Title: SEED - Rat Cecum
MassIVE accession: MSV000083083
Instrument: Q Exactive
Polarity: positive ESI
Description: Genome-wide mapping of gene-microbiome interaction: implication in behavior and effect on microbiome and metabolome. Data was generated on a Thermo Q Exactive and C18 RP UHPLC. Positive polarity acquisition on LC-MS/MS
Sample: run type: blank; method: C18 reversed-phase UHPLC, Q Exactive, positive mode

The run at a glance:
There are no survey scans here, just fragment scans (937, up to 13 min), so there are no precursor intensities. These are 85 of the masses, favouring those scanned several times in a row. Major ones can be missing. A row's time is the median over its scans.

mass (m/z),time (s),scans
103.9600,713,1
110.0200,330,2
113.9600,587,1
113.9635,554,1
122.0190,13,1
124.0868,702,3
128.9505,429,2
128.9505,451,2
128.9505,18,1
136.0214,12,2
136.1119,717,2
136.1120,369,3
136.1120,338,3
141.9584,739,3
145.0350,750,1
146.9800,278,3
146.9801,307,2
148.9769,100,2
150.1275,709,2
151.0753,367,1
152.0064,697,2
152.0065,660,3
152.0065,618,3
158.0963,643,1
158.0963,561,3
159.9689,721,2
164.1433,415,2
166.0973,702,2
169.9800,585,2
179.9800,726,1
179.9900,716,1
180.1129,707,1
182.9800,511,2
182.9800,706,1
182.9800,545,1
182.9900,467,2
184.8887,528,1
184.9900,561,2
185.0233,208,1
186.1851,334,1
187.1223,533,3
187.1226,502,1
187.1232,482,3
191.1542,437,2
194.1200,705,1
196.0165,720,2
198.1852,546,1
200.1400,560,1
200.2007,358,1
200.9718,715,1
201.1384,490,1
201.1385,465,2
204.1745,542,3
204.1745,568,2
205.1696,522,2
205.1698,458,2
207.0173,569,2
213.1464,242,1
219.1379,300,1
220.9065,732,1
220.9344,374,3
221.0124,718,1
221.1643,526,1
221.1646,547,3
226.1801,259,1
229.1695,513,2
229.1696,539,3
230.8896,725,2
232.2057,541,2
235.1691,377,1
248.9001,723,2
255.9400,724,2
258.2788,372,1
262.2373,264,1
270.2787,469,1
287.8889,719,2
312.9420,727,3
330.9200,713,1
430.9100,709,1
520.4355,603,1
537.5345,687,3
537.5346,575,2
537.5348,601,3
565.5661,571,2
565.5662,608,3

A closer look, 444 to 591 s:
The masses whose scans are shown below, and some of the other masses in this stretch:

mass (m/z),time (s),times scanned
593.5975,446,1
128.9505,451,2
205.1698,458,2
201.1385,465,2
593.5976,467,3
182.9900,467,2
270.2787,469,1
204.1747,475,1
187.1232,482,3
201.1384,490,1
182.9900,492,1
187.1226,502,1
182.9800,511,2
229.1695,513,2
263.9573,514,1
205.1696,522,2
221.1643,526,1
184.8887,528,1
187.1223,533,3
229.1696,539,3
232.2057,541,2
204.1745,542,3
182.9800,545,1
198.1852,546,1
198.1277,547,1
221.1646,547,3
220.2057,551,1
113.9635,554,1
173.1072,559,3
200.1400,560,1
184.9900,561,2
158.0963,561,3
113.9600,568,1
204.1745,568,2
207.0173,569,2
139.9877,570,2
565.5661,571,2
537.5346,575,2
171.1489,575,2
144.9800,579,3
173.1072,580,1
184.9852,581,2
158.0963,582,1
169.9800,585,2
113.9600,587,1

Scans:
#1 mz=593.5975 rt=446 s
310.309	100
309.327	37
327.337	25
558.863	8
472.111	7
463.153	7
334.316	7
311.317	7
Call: [M+H]+ of C38H76N2O2; probably CCCCCCCCCCCCCCCCCC(=O)NCCNC(=O)CCCCCCCCCCCCCCCCC or a near isomer. Confidence 0.74. Likely class: Fatty Acyls.
Peak formulas, by exact mass: m/z 309.327 C20H41N2+; m/z 310.309 C20H40NO+; m/z 327.337 C20H43N2O+

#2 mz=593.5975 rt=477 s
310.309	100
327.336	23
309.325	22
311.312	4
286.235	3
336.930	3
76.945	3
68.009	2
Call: [M+H]+ of C38H76N2O2; probably CCCCCCCCCCCCCCCCCC(=O)NCCNC(=O)CCCCCCCCCCCCCCCCC or a near isomer. Confidence 0.75. Likely class: Fatty Acyls.
Peak formulas, by exact mass: m/z 310.309 C20H40NO+; m/z 327.336 C20H43N2O+

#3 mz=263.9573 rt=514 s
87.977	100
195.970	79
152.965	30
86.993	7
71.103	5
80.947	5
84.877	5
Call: Reads as inorganic or metal-containing ion. Confidence 0.80.

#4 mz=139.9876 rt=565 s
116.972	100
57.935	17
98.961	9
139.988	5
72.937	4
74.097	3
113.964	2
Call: Reads as inorganic or metal-containing ion. This scan alone may not settle the call. Confidence 0.78.

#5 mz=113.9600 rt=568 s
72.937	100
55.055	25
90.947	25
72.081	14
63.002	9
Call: Reads as inorganic or metal-containing ion. Confidence 0.80.

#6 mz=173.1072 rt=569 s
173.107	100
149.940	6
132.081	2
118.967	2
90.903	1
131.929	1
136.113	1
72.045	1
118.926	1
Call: Reads as inorganic or metal-containing ion. Confidence 0.80.

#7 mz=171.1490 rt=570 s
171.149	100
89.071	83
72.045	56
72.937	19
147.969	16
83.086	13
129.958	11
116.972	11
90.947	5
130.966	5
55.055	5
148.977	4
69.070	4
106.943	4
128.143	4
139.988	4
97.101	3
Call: Tentatively 3-Cyclohexyl-1,1-dimethylurea, CN(C)C(=O)NC1CCCCC1 (C9H18N2O, [M+H]+). Confidence 0.59.
Possible structures for C9H18N2O [M+H]+ (probability): 3-Cyclohexyl-1,1-dimethylurea, CN(C)C(=O)NC1CCCCC1 (0.59); none of these (0.41)
Peak formulas, by exact mass: m/z 55.055 C4H7+; m/z 69.070 C5H9+; m/z 72.045 C3H6NO+; m/z 83.086 C6H11+; m/z 89.071 C3H9N2O+; m/z 128.143 C8H18N+; m/z 171.149 C9H19N2O+ precursor

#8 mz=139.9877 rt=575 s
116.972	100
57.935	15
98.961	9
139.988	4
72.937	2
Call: Reads as inorganic or metal-containing ion. Confidence 0.80.

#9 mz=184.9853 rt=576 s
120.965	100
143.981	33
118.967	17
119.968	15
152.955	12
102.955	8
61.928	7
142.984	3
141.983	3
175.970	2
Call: Reads as inorganic or metal-containing ion. Confidence 0.80.

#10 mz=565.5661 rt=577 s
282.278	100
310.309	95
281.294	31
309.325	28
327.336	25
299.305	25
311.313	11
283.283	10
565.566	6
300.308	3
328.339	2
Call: [M+H]+ of C36H72N2O2; probably N-[2-(hexadecanoylamino)ethyl]octadecanamide, CCCCCCCCCCCCCCCCCC(=O)NCCNC(=O)CCCCCCCCCCCCCCC or a near isomer. Confidence 0.73. Likely class: Fatty Acyls.
Peak formulas, by exact mass: m/z 281.294 C18H37N2+; m/z 282.278 C18H36NO+; m/z 299.305 C18H39N2O+; m/z 309.325 C20H41N2+; m/z 310.309 C20H40NO+; m/z 327.336 C20H43N2O+; m/z 565.566 C36H73N2O2+ precursor

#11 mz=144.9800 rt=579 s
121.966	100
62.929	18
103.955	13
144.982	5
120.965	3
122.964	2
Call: Reads as inorganic or metal-containing ion. This scan alone may not settle the call. Confidence 0.78.

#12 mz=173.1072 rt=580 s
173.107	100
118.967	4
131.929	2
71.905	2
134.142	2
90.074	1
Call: Composition C11H13N2+; not identified further. This scan alone may not settle the call.

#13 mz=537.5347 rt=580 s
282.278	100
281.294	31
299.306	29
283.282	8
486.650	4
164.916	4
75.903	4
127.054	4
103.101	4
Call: Tentatively N-[2-(hexadecanoylamino)ethyl]hexadecanamide, CCCCCCCCCCCCCCCC(=O)NCCNC(=O)CCCCCCCCCCCCCCC or a related isomer (C34H68N2O2, [M+H]+). Confidence 0.67. Likely class: Fatty Acyls.
Peak formulas, by exact mass: m/z 282.278 C18H36NO+; m/z 299.306 C18H39N2O+

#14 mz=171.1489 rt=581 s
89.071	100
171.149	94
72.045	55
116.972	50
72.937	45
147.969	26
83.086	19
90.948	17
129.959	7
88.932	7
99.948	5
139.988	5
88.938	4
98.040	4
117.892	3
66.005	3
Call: Ion C9H19N2O+, likely [M+H]+ of C9H18N2O; structure open. This scan alone may not settle the call. Confidence 0.88.
Possible structures for C9H18N2O [M+H]+ (probability): 3-Cyclohexyl-1,1-dimethylurea, CN(C)C(=O)NC1CCCCC1 (0.27); none of these (0.73)
Peak formulas, by exact mass: m/z 72.045 C3H6NO+; m/z 83.086 C6H11+; m/z 89.071 C3H9N2O+; m/z 171.149 C9H19N2O+ precursor

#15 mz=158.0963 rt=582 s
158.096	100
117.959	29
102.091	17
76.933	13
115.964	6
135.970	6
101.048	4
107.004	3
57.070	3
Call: Reads as inorganic or metal-containing ion. Confidence 0.80.

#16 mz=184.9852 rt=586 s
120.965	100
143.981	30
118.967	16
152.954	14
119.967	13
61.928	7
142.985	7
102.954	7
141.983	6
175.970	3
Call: Reads as inorganic or metal-containing ion. Confidence 0.80.

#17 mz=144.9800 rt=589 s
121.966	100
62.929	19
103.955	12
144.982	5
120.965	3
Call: Reads as inorganic or metal-containing ion. This scan alone may not settle the call. Confidence 0.78.

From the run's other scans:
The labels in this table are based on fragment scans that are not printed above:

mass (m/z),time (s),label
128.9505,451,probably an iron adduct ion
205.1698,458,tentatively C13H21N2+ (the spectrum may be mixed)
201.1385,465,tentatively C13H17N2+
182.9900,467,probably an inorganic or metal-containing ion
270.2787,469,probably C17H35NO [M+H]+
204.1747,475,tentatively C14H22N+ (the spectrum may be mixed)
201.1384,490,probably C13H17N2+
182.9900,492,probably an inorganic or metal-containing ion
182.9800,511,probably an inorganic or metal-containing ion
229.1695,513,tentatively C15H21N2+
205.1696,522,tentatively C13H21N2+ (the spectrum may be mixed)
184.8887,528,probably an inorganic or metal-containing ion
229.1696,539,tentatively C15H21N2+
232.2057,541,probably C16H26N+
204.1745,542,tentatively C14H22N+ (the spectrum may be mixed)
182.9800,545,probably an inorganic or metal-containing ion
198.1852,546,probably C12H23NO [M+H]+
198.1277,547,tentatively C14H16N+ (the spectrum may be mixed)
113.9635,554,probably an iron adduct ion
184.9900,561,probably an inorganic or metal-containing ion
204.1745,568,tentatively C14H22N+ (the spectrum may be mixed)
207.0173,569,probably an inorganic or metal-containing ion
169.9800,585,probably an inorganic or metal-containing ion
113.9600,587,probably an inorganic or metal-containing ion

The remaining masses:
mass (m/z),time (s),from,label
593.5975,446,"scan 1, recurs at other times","likely CCCCCCCCCCCCCCCCCC(=O)NCCNC(=O)CCCCCCCCCCCCCCCCC or an isomer, C38H76N2O2 [M+H]+, usually a lab contaminant (perhaps background, or a peak's tail)"
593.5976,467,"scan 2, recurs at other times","likely CCCCCCCCCCCCCCCCCC(=O)NCCNC(=O)CCCCCCCCCCCCCCCCC or an isomer, C38H76N2O2 [M+H]+, usually a lab contaminant (perhaps background, or a peak's tail)"
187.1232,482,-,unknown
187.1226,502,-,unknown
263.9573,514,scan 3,probably an inorganic or metal-containing ion
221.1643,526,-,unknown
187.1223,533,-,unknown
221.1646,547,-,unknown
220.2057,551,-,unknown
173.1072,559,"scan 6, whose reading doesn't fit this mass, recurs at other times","unknown (perhaps background, or a peak's tail)"
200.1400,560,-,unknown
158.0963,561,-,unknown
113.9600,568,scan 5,probably an inorganic or metal-containing ion
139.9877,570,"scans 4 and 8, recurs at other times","probably an inorganic or metal-containing ion (perhaps background, or a peak's tail)"
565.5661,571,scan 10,"likely N-[2-(hexadecanoylamino)ethyl]octadecanamide or an isomer, C36H72N2O2 [M+H]+, usually a lab contaminant"
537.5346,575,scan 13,"tentatively N-[2-(hexadecanoylamino)ethyl]hexadecanamide or an isomer, C34H68N2O2 [M+H]+, usually a lab contaminant"
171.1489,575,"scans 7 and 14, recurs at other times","tentatively 3-Cyclohexyl-1,1-dimethylurea, C9H18N2O [M+H]+ (perhaps background, or a peak's tail)"
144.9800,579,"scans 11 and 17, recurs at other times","probably an inorganic or metal-containing ion (perhaps background, or a peak's tail)"
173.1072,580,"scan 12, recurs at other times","probably C11H13N2+ (perhaps background, or a peak's tail)"
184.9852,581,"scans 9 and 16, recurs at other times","probably an inorganic or metal-containing ion (perhaps background, or a peak's tail)"
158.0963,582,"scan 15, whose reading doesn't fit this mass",unknown